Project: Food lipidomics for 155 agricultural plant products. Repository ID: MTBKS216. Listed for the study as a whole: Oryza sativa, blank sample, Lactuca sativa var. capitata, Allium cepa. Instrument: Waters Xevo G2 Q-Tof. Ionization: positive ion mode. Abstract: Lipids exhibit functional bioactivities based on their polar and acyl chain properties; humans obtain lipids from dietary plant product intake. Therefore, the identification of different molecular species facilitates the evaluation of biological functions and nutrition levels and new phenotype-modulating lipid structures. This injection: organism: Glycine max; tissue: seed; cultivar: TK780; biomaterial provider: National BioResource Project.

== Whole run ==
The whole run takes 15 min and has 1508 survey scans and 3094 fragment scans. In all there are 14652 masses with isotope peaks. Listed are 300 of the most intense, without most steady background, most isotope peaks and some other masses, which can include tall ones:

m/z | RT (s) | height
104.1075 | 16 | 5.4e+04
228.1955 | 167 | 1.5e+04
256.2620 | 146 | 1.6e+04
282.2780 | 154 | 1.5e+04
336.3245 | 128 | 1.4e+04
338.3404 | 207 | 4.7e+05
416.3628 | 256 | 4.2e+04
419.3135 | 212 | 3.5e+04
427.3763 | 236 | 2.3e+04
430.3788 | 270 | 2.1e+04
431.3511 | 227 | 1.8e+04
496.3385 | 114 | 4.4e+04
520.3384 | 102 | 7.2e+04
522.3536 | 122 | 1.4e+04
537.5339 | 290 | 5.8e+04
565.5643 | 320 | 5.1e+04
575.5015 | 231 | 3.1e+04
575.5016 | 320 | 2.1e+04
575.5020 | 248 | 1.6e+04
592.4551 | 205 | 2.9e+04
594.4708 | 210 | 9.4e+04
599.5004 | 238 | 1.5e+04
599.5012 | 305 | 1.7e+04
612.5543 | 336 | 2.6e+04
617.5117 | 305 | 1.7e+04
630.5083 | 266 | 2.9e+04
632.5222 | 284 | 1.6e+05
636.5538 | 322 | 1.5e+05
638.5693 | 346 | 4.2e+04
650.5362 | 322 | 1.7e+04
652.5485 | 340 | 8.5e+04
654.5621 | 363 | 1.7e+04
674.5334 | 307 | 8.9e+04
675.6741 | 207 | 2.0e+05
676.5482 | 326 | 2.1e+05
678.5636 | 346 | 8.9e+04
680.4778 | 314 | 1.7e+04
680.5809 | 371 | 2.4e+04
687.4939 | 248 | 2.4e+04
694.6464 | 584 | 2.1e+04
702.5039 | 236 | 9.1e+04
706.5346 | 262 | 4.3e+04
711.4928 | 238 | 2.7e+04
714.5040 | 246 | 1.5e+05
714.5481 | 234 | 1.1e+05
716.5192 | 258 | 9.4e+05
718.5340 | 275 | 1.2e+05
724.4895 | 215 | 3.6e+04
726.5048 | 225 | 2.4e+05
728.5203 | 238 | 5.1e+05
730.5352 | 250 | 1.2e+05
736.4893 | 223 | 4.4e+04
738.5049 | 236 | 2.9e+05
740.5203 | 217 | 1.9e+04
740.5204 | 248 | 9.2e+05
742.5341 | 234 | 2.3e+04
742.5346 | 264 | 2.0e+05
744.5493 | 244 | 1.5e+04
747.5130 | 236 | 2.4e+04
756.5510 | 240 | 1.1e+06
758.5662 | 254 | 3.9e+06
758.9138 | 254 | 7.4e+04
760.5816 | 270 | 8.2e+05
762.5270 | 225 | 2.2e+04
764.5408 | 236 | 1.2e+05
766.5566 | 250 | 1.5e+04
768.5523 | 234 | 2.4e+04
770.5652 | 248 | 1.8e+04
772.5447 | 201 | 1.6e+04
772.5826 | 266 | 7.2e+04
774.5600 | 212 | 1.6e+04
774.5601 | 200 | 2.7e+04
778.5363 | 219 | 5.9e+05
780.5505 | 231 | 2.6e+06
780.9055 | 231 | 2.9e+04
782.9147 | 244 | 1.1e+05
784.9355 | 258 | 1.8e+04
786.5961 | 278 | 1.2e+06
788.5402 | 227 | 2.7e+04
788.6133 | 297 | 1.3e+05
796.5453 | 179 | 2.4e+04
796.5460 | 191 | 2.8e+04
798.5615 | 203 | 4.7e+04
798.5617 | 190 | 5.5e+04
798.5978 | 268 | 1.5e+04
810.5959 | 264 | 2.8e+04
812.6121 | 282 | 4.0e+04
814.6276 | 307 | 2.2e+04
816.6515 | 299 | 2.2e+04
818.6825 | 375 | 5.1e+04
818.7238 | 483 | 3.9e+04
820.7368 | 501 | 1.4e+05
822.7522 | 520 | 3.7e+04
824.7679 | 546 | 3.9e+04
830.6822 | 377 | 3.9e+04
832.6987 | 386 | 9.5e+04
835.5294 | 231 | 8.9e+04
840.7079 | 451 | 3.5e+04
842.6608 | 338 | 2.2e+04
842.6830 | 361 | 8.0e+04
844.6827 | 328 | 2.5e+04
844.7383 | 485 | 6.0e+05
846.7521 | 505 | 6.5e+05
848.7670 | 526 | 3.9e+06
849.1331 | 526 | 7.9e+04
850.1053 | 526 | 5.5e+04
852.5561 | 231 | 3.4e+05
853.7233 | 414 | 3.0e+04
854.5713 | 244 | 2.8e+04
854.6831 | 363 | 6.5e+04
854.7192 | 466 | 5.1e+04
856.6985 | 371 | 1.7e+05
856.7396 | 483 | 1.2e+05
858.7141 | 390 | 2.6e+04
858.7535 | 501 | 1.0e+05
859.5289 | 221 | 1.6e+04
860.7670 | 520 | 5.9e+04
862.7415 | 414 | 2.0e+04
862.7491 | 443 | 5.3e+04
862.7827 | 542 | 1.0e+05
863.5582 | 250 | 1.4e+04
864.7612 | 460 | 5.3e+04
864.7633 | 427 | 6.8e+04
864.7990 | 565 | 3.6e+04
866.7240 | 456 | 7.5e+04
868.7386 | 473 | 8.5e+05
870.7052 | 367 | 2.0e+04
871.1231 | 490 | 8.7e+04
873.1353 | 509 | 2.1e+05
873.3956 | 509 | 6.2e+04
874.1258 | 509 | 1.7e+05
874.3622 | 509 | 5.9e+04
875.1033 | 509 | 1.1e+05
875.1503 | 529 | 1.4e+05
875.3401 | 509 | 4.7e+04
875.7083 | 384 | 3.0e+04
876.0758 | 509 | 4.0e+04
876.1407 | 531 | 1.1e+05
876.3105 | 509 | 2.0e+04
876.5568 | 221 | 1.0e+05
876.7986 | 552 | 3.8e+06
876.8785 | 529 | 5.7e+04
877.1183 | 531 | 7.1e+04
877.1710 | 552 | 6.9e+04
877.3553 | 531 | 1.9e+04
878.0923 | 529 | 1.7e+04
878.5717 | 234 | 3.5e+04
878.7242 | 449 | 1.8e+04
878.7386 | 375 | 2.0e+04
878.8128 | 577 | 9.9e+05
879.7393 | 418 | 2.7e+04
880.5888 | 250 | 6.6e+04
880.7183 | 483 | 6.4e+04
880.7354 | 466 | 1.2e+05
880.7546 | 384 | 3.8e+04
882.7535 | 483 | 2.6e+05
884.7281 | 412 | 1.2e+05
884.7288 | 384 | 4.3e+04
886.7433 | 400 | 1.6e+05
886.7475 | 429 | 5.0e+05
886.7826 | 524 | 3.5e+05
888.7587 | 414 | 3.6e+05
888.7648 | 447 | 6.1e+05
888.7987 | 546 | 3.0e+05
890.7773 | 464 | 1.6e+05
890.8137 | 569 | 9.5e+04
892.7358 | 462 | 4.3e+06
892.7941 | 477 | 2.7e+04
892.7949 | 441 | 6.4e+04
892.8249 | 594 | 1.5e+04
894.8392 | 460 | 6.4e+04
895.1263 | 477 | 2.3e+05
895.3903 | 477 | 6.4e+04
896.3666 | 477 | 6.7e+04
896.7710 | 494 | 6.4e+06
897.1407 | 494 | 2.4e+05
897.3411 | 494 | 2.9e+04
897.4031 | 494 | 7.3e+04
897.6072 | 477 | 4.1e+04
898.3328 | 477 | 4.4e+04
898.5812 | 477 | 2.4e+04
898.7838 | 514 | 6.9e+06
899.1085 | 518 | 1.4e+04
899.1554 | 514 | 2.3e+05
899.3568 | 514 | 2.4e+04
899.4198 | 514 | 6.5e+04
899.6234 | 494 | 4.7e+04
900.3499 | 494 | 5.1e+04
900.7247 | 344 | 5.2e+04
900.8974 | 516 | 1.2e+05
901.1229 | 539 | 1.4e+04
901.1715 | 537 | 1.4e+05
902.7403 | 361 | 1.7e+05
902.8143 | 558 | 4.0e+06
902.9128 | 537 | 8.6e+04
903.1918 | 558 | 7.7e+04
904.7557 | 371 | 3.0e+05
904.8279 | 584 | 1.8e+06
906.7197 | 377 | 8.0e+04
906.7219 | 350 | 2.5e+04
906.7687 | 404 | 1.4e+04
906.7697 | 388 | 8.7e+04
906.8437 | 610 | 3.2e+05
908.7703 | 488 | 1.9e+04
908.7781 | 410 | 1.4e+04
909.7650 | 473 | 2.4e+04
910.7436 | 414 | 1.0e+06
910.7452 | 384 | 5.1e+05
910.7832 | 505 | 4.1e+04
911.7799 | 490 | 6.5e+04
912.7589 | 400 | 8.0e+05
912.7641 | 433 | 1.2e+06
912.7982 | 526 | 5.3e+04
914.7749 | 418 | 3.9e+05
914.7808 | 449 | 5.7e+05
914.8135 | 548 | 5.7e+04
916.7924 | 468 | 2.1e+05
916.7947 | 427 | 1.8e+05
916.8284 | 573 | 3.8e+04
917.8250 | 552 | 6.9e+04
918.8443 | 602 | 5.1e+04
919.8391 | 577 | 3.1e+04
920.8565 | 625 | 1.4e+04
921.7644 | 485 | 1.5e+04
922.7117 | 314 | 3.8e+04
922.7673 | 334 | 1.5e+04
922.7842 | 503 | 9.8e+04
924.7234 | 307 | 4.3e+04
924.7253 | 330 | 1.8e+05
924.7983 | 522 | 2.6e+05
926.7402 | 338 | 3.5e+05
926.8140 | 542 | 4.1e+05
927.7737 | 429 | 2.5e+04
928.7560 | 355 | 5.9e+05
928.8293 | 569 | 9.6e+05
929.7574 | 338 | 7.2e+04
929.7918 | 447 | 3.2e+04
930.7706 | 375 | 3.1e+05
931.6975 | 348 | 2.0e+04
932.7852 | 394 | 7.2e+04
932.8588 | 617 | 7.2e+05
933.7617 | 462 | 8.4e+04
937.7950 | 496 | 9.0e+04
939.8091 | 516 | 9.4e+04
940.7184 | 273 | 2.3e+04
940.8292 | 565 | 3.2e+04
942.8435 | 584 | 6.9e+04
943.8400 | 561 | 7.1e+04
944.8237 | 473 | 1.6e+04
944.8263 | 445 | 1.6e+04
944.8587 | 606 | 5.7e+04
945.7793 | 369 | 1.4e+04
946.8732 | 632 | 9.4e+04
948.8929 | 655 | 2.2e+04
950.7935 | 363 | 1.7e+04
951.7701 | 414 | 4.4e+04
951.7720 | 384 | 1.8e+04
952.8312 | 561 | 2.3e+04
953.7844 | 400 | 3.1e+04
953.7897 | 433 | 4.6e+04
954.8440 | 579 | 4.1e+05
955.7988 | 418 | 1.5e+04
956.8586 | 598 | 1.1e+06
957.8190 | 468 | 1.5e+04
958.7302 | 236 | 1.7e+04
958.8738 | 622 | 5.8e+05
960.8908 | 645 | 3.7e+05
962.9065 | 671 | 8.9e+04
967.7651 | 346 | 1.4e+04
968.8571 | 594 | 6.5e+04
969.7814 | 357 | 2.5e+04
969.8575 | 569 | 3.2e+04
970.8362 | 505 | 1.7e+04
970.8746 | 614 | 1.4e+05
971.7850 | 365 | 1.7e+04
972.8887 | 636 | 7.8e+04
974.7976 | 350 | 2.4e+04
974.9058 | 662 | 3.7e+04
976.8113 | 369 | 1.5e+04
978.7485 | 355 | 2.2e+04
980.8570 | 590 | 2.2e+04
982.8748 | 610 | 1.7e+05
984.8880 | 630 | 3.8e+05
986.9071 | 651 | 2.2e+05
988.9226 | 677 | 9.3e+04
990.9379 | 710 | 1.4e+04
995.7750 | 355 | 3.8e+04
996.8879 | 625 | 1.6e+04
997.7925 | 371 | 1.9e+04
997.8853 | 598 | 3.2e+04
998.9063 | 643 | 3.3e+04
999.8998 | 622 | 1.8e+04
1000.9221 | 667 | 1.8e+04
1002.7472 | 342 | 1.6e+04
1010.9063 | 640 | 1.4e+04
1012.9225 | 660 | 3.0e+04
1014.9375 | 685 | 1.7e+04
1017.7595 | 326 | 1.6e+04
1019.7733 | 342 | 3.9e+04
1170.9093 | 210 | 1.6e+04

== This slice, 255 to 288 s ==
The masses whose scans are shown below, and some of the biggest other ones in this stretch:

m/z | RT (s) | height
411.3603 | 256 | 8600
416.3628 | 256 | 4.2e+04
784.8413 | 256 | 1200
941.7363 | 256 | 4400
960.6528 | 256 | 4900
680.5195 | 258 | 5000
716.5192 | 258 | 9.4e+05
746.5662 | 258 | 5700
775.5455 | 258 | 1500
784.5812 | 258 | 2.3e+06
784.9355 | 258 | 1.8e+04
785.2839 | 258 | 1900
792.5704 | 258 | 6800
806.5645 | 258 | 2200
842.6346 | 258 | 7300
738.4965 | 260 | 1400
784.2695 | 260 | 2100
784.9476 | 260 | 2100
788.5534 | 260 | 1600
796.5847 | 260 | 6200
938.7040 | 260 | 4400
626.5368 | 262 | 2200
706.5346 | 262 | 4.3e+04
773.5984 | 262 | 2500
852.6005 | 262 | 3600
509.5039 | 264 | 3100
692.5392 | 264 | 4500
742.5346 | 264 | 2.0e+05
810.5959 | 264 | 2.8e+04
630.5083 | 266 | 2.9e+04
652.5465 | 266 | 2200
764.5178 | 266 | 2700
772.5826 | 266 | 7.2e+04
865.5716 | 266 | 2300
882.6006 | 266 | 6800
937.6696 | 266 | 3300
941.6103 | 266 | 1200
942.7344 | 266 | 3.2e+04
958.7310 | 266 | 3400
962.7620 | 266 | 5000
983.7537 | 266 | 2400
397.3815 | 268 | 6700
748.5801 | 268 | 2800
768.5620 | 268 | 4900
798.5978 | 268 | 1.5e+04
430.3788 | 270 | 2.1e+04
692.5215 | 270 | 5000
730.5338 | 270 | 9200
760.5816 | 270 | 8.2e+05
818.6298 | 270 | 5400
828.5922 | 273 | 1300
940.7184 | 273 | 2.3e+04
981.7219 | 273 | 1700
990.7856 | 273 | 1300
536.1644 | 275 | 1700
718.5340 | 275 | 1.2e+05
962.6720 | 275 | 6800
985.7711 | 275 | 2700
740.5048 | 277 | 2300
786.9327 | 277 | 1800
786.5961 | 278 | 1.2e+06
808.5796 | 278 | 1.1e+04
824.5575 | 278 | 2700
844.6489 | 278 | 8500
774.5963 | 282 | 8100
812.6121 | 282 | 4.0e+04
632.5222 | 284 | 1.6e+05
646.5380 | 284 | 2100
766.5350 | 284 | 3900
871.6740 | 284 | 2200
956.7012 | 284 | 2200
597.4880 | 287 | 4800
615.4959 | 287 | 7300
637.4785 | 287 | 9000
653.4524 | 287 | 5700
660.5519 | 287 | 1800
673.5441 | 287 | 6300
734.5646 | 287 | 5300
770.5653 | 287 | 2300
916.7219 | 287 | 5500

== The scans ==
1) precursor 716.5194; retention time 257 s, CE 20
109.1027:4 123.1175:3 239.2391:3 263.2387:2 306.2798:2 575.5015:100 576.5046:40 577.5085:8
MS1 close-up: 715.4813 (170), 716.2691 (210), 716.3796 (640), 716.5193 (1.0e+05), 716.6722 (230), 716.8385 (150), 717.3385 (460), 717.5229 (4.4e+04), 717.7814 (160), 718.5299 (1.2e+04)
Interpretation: Level 3: PE 34:2 | C39H74NO8P | [M+H]+. Only the total of carbons and double bonds is known.
Peak formulas, by exact mass: 575.5015 C37H67O4+

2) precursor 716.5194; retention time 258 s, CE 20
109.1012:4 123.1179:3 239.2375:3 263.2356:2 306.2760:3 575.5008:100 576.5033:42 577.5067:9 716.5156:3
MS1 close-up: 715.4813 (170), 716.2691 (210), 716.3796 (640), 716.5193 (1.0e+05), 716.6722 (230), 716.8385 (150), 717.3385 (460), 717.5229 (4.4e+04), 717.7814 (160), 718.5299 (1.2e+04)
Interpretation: Fragments are those of a phosphatidylethanolamine. Mass fits PE 34:2, C39H74NO8P, as [M+H]+.
Peak formulas, by exact mass: 109.1012 C8H13+; 575.5008 C37H67O4+; 716.5156 precursor

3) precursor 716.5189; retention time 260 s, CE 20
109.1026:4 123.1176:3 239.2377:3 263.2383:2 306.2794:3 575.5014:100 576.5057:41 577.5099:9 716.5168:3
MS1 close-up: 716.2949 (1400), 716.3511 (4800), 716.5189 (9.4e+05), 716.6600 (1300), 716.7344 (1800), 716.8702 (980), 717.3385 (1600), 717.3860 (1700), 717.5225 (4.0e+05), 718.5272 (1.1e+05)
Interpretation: Lipid: PE 34:2 (C39H74NO8P, [M+H]+).
Peak formulas, by exact mass: 575.5014 C37H67O4+; 716.5168 precursor

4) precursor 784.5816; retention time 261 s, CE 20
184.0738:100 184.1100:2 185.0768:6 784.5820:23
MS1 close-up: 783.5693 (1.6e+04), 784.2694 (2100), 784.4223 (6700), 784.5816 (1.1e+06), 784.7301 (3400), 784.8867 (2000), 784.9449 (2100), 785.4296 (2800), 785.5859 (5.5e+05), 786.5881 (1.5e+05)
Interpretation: Ion C44H83NO8P+, likely [M+H]+ of C44H82NO8P; structure open. (p = 0.96).
Peak formulas, by exact mass: 184.0738 C5H15NO4P+; 784.5820 precursor

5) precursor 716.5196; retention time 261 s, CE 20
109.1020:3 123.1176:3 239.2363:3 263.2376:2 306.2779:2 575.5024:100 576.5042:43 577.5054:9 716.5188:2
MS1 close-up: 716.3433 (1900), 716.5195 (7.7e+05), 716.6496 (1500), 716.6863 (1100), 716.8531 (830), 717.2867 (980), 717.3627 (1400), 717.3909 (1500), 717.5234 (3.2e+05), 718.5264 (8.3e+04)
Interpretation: [M+H]+ of PE 34:2, C39H74NO8P (rule-based lipid annotation).
Peak formulas, by exact mass: 575.5024 C37H67O4+; 716.5188 precursor

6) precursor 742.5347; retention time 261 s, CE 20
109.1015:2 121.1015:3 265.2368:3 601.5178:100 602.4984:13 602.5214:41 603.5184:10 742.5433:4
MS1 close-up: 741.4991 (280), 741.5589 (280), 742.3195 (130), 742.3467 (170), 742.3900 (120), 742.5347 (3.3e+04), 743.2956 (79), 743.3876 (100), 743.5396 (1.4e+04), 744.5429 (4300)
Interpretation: Level 3: PE 36:3 | C41H76NO8P | [M+H]+.
Peak formulas, by exact mass: 601.5178 C39H69O4+; 742.5433 precursor

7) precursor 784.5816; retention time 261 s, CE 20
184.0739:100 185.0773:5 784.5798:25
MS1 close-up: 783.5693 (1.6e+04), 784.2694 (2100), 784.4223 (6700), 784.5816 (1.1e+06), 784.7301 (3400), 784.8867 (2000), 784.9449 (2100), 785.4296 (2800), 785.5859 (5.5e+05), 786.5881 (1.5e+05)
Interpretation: Ion C44H83NO8P+, likely [M+H]+ of C44H82NO8P; structure open. (p = 0.96).
Peak formulas, by exact mass: 184.0739 C5H15NO4P+; 784.5798 precursor

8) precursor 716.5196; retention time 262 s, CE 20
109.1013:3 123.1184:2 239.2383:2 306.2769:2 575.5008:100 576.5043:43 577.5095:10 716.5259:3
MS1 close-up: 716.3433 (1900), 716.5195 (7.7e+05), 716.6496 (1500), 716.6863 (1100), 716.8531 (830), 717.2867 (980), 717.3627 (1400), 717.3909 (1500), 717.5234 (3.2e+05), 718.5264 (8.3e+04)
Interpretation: Fragments are those of a phosphatidylethanolamine. Mass fits PE 34:2, C39H74NO8P, as [M+H]+.
Peak formulas, by exact mass: 575.5008 C37H67O4+; 716.5259 precursor

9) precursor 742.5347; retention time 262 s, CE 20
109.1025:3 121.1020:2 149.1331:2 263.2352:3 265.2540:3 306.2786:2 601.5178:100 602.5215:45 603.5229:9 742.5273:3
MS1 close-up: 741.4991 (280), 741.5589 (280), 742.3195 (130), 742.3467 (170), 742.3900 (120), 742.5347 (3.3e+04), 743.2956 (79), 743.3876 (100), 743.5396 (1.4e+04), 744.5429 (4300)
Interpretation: Level 3: PE 36:3 | C41H76NO8P | [M+H]+. Sum composition; the individual chains are not resolved.
Peak formulas, by exact mass: 601.5178 C39H69O4+

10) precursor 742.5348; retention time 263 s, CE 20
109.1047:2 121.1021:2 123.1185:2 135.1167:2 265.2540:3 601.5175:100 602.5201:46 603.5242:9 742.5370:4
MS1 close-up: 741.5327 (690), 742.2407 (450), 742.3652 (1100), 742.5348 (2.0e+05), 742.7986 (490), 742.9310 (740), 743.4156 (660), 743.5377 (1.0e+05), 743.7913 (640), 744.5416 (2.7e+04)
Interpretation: PE 36:3, C41H76NO8P, [M+H]+; phosphatidylethanolamine by its class-specific fragments. Sum composition; the individual chains are not resolved.
Peak formulas, by exact mass: 601.5175 C39H69O4+; 742.5370 precursor

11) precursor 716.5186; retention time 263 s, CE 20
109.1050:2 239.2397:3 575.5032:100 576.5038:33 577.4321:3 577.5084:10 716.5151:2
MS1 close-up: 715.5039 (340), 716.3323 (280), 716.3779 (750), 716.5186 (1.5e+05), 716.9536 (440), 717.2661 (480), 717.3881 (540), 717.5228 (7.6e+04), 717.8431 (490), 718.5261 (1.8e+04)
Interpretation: [M+H]+ of PE 34:2, C39H74NO8P (rule-based lipid annotation).
Peak formulas, by exact mass: 575.5032 C37H67O4+; 716.5151 precursor

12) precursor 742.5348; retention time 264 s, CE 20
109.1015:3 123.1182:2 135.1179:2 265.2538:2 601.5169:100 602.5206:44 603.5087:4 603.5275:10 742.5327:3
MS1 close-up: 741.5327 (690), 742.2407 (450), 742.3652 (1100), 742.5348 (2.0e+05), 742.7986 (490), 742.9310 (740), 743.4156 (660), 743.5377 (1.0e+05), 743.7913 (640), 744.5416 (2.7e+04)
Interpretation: Fragments are those of a phosphatidylethanolamine. Mass fits PE 36:3, C41H76NO8P, as [M+H]+. Only the total of carbons and double bonds is known.
Peak formulas, by exact mass: 601.5169 C39H69O4+; 603.5087 C35H72O5P+; 742.5327 precursor

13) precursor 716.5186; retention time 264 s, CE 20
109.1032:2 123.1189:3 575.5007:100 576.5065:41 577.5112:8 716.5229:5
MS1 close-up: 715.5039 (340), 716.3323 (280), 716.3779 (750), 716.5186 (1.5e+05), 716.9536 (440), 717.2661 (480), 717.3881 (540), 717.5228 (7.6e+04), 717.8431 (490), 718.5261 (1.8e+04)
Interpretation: Level 3: PE 34:2 | C39H74NO8P | [M+H]+. Sum composition; the individual chains are not resolved.
Peak formulas, by exact mass: 575.5007 C37H67O4+; 716.5229 precursor

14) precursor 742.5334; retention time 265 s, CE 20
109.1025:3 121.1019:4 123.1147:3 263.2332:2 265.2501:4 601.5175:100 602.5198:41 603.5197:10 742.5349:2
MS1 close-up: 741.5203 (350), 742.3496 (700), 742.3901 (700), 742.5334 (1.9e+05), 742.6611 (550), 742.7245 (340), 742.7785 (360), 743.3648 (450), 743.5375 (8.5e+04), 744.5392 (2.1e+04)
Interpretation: Fragments are those of a phosphatidylethanolamine. Mass fits PE 36:3, C41H76NO8P, as [M+H]+. Only the total of carbons and double bonds is known.
Peak formulas, by exact mass: 601.5175 C39H69O4+; 742.5349 precursor

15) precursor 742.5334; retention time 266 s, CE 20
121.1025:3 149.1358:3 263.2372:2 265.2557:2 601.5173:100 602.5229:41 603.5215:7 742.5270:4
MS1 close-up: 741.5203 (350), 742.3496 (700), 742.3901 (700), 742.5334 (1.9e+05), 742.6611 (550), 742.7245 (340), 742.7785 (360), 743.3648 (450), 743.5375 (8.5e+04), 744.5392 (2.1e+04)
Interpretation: Lipid: PE 36:3 (C41H76NO8P, [M+H]+). Sum composition; the individual chains are not resolved.
Peak formulas, by exact mass: 601.5173 C39H69O4+

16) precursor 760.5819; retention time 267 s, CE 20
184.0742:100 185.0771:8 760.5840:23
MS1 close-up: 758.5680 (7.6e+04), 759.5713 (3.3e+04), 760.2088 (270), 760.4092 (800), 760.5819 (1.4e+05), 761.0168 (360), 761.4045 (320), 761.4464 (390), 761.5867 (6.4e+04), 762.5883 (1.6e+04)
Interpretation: PC 34:1, C42H82NO8P, [M+H]+; phosphatidylcholine by its class-specific fragments. Sum composition; the individual chains are not resolved.
Peak formulas, by exact mass: 184.0742 C5H15NO4P+; 760.5840 precursor

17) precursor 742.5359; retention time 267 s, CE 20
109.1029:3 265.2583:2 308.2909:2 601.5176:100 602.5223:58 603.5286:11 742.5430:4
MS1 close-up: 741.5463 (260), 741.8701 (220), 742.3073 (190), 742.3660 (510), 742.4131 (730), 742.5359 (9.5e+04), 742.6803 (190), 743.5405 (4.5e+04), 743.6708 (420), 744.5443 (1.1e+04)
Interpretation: Fragments are those of a phosphatidylethanolamine. Mass fits PE 36:3, C41H76NO8P, as [M+H]+.
Peak formulas, by exact mass: 601.5176 C39H69O4+; 742.5430 precursor

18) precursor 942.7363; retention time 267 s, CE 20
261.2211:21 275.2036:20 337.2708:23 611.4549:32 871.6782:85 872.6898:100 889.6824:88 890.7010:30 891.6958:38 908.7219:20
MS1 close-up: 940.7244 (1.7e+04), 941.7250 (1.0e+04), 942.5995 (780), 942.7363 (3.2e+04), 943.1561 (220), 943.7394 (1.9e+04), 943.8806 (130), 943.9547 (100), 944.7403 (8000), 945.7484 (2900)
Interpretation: Composition C57H100NO9+; not identified further. (p = 0.98).
Peak formulas, by exact mass: 261.2211 C18H29O+; 871.6782 C57H91O6+; 872.6898 C57H92O6+•; 890.7010 C57H94O7+•; 891.6958 C56H93NO7+•

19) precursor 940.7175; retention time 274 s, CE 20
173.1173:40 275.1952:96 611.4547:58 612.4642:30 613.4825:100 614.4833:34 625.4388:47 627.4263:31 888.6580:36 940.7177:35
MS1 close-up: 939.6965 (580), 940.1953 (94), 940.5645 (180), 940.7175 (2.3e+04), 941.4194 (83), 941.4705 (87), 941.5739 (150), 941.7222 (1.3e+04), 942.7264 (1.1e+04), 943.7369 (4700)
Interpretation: Unassigned.

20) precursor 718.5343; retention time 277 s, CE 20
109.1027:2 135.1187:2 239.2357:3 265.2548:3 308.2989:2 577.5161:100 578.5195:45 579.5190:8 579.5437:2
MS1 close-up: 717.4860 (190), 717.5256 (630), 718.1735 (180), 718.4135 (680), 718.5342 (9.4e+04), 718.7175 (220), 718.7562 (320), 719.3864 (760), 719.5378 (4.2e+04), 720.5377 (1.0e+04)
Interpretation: PE 34:1, C39H76NO8P, [M+H]+; phosphatidylethanolamine by its class-specific fragments.
Peak formulas, by exact mass: 577.5161 C37H69O4+

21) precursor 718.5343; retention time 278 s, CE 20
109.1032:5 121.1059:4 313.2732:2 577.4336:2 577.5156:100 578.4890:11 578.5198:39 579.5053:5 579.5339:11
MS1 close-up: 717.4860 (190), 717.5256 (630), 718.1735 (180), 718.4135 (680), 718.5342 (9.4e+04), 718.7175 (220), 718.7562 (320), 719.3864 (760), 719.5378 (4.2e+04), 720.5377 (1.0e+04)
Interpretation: Fragments are those of a phosphatidylethanolamine. Mass fits PE 34:1, C39H76NO8P, as [M+H]+.
Peak formulas, by exact mass: 577.5156 C37H69O4+; 578.4890 C32H69NO5P+; 579.5339 C37H71O4+

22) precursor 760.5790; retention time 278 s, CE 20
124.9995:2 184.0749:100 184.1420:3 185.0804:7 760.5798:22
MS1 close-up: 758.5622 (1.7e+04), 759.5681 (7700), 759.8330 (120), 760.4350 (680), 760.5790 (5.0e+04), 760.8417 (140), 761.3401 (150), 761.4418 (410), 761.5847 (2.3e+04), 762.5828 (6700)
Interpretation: phosphatidylcholine; PC 34:1; C42H82NO8P; [M+H]+.
Peak formulas, by exact mass: 184.0749 C12H10NO+

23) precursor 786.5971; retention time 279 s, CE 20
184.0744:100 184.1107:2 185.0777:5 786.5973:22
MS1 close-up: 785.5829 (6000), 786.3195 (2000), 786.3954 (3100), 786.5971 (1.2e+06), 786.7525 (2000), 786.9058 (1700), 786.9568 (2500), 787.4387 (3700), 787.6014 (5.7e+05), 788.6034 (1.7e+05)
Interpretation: Composition C44H85NO8P+; not identified further. (p = 0.93).
Peak formulas, by exact mass: 184.0744 C5H15NO4P+; 786.5973 precursor

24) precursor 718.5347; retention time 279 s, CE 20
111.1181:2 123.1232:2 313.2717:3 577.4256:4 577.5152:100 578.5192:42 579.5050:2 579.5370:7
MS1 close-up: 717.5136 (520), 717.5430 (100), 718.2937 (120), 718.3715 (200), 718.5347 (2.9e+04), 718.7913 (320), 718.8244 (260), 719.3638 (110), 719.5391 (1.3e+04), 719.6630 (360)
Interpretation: PE 34:1, C39H76NO8P, [M+H]+; phosphatidylethanolamine by its class-specific fragments.
Peak formulas, by exact mass: 579.5370 C37H71O4+

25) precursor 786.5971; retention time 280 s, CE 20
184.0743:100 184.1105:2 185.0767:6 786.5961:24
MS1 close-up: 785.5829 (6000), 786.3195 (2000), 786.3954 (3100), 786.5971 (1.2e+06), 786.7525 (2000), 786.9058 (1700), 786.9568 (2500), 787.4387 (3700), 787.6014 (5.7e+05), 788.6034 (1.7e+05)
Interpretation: Composition C44H85NO8P+; not identified further. (p = 1.00). Likely class: Glycerophospholipids.
Peak formulas, by exact mass: 184.0743 C5H15NO4P+; 786.5961 precursor

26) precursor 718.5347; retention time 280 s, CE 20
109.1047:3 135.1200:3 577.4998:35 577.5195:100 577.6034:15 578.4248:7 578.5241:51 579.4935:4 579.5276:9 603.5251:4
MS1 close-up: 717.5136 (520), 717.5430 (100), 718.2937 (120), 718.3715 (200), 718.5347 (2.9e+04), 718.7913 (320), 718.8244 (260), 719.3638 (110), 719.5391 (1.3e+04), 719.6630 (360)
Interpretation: Fragments are those of a phosphatidylethanolamine. Mass fits PE 34:1, C39H76NO8P, as [M+H]+. Sum composition; the individual chains are not resolved.
Peak formulas, by exact mass: 577.5195 C37H69O4+; 578.5241 C33H73NO4P+

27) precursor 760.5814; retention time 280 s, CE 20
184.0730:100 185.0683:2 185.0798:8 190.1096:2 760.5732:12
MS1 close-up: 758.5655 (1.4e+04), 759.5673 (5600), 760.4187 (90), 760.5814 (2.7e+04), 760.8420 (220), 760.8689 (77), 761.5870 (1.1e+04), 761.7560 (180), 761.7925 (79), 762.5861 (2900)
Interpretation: [M+H]+ of PC 34:1, C42H82NO8P (rule-based lipid annotation).
Peak formulas, by exact mass: 184.0730 C5H15NO4P+; 185.0798 C9H13O4+

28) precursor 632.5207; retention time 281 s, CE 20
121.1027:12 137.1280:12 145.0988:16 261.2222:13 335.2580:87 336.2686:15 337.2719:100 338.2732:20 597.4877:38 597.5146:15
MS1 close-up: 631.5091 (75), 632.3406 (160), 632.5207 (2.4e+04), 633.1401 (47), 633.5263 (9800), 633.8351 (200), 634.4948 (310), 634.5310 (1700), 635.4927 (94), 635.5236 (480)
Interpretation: [M+NH4]+ of DG 18:2_18:3, C39H66O5 (rule-based lipid annotation).
Peak formulas, by exact mass: 261.2222 C18H29O+; 335.2580 C21H35O3+; 336.2686 C24H34N+; 337.2719 C21H37O3+; 597.4877 C39H65O4+ (H2O + NH3 lost); 597.5146 C39H67NO3+•

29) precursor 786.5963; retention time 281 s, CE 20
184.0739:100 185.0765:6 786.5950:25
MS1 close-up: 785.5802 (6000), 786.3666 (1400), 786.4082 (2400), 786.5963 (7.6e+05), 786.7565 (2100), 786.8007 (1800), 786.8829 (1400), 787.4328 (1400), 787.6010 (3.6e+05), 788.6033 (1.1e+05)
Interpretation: Composition C44H85NO8P+; not identified further. (p = 1.00).
Peak formulas, by exact mass: 184.0739 C5H15NO4P+; 786.5950 precursor

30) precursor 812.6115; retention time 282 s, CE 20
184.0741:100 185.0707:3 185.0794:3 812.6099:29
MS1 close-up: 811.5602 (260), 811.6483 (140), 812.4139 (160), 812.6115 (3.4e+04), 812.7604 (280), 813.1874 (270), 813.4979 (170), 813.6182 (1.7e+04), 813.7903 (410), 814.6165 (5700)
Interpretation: [M+H]+ of PC 38:3, C46H86NO8P. (p = 0.91).
Peak formulas, by exact mass: 184.0741 C5H15NO4P+; 812.6099 precursor

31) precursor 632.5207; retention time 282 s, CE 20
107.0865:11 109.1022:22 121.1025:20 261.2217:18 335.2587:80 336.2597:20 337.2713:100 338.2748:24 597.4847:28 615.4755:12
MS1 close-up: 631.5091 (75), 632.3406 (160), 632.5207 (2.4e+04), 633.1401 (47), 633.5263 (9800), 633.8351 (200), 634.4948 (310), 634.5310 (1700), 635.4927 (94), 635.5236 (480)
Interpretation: diacylglycerol; DG 18:2_18:3; C39H66O5; [M+NH4]+.
Peak formulas, by exact mass: 107.0865 C8H11+; 261.2217 C18H29O+; 335.2587 C21H35O3+; 597.4847 C39H65O4+ (H2O + NH3 lost)

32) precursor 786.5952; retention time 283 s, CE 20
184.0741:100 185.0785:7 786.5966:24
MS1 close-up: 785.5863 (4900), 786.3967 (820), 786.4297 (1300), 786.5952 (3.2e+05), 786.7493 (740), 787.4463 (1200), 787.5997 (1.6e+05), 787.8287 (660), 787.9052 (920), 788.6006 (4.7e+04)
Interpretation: Composition C44H85NO8P+; not identified further. (p = 1.00). Likely class: Glycerophospholipids.
Peak formulas, by exact mass: 184.0741 C5H15NO4P+; 786.5966 precursor

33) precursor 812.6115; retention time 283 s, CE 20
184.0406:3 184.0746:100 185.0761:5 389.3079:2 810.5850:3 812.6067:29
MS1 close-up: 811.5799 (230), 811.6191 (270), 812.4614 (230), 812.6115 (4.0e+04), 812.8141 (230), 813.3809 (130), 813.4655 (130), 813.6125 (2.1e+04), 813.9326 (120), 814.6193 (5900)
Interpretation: Level 3: PC 38:3 | C46H86NO8P | [M+H]+. Sum composition; the individual chains are not resolved.

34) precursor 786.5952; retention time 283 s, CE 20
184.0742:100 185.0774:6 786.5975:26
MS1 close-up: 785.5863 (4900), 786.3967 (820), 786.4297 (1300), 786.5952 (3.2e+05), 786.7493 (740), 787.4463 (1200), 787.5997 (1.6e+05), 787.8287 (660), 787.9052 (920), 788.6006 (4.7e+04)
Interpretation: Composition C44H85NO8P+; not identified further. (p = 1.00). Likely class: Glycerophospholipids.
Peak formulas, by exact mass: 184.0742 C5H15NO4P+; 786.5975 precursor

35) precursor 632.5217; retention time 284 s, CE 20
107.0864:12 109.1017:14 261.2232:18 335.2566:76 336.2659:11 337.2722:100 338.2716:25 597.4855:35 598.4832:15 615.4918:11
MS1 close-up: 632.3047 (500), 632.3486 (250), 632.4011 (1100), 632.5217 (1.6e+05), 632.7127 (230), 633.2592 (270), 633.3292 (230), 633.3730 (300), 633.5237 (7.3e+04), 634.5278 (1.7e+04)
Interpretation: Level 3: DG 18:2_18:3 | C39H66O5 | [M+NH4]+.
Peak formulas, by exact mass: 107.0864 C8H11+; 109.1017 C8H13+; 335.2566 C21H35O3+; 336.2659 C21H36O3+•; 337.2722 C21H37O3+; 597.4855 C39H65O4+ (H2O + NH3 lost); 598.4832 C38H64NO4+

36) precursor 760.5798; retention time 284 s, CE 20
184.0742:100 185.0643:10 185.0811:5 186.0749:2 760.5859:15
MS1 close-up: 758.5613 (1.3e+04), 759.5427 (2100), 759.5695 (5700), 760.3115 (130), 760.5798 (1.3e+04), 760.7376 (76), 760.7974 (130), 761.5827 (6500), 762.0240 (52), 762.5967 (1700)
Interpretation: Lipid: PC 34:1 (C42H82NO8P, [M+H]+). Only the total of carbons and double bonds is known.
Peak formulas, by exact mass: 184.0742 C5H15NO4P+; 185.0811 C9H13O4+; 760.5859 precursor

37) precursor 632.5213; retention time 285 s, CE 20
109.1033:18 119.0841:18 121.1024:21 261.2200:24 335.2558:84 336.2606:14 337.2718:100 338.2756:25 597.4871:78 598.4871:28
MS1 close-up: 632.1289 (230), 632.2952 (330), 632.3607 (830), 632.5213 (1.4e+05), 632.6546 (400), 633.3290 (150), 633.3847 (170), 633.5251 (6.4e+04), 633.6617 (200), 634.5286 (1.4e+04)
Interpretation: Level 3: DG 18:2_18:3 | C39H66O5 | [M+NH4]+.
Peak formulas, by exact mass: 261.2200 C18H29O+; 337.2718 C21H37O3+; 597.4871 C39H65O4+ (H2O + NH3 lost)

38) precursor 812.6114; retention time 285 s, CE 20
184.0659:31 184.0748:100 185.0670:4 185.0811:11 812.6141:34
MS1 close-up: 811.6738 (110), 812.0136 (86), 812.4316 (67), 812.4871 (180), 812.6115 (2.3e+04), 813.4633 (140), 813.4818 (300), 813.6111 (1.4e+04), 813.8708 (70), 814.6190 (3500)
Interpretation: [M+H]+ of PC 38:3, C46H86NO8P (rule-based lipid annotation).
Peak formulas, by exact mass: 184.0748 C12H10NO+; 185.0811 C9H13O4+; 812.6141 precursor

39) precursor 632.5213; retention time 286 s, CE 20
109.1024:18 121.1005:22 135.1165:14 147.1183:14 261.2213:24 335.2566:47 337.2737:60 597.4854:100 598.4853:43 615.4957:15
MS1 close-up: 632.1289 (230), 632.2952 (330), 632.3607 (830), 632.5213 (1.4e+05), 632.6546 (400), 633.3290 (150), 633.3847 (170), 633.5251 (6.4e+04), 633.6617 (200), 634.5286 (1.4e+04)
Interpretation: Composition C39H70NO5+; not identified further. (p = 1.00).
Peak formulas, by exact mass: 121.1005 C9H13+; 135.1165 C10H15+; 261.2213 C18H29O+; 335.2566 C21H35O3+; 337.2737 C21H37O3+; 597.4854 C39H65O4+ (H2O + NH3 lost); 598.4853 C38H64NO4+; 615.4957 C39H67O5+ (NH3 lost)

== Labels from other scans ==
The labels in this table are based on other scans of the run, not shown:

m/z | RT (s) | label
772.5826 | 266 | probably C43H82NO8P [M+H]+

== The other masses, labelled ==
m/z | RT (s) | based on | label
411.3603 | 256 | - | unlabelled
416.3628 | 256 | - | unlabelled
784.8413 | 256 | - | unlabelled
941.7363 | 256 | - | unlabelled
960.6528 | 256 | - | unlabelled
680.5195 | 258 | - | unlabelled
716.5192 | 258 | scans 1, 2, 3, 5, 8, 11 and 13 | PE 34:2, C39H74NO8P [M+H]+
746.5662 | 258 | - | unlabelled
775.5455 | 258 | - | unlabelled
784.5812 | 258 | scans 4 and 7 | probably C44H82NO8P [M+H]+
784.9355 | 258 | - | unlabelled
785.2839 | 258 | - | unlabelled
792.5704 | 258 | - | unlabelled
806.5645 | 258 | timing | probably [M+Na]+ of the molecule that gives 784.5812 (C44H82NO8P)
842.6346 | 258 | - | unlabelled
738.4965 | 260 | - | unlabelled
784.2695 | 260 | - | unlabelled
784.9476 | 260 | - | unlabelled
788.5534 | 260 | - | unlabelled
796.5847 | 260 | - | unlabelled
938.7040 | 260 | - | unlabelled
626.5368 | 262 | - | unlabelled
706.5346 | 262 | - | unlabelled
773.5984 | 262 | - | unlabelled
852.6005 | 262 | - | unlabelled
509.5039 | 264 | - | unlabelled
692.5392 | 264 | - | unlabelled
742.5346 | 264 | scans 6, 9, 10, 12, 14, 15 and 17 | PE 36:3, C41H76NO8P [M+H]+
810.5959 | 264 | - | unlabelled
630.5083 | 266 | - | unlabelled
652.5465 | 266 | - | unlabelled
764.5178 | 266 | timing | probably [M+Na]+ of the molecule that gives 742.5346 (PE 36:3)
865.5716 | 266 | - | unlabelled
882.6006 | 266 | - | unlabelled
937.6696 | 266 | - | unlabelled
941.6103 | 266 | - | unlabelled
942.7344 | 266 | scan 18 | C57H100NO9+
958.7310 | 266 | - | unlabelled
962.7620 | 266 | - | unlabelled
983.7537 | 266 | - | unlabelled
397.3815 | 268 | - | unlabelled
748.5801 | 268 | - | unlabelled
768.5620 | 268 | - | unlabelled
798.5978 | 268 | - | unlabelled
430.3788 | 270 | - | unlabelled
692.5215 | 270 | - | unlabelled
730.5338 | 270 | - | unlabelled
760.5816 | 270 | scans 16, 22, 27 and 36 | PC 34:1, C42H82NO8P [M+H]+
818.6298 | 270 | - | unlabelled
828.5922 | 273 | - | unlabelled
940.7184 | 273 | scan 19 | unlabelled
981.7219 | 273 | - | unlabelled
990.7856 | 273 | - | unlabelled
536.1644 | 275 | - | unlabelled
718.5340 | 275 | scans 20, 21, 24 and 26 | PE 34:1, C39H76NO8P [M+H]+
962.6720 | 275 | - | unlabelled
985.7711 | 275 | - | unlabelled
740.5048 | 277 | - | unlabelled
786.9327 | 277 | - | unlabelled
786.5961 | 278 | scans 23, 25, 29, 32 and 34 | C44H85NO8P+, which with 808.5796 and 824.5575 fits [M+H]+ of C44H84NO8P
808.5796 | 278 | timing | probably [M+Na]+ of the molecule that gives 786.5961 (C44H84NO8P)
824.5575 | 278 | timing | probably [M+K]+ of the molecule that gives 786.5961 (C44H84NO8P)
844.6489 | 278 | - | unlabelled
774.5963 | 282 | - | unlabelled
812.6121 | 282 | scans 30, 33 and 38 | PC 38:3, C46H86NO8P [M+H]+
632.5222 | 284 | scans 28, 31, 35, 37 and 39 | DG 18:2_18:3, C39H66O5 [M+NH4]+
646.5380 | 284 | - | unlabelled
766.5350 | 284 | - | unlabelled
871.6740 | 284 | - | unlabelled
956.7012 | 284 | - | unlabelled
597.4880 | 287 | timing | probably [M+H-H2O]+ of the molecule that gives 632.5222 (DG 18:2_18:3)
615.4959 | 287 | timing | probably [M+H]+ of the molecule that gives 632.5222 (DG 18:2_18:3)
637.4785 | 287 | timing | probably [M+Na]+ of the molecule that gives 632.5222 (DG 18:2_18:3)
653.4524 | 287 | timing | probably [M+K]+ of the molecule that gives 632.5222 (DG 18:2_18:3)
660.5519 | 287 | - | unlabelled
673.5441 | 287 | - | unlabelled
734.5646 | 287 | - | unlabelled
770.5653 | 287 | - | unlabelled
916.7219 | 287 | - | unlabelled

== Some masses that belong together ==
- At 258 s, 2 masses probably come from one molecule, C44H82NO8P: 784.5812 [M+H]+ and 806.5645 [M+Na]+.
- At 264 s, 2 masses probably come from one molecule, PE 36:3 (C41H76NO8P): 742.5346 [M+H]+ and 764.5178 [M+Na]+.
- At 278 s, 3 masses probably come from one molecule, C44H84NO8P: 786.5961 [M+H]+, 808.5796 [M+Na]+ and 824.5575 [M+K]+.
- At 284 s, 5 masses probably come from one molecule, DG 18:2_18:3 (C39H66O5): 632.5222 [M+NH4]+, 615.4959 [M+H]+, 637.4785 [M+Na]+, 653.4524 [M+K]+ and 597.4880 [M+H-H2O]+.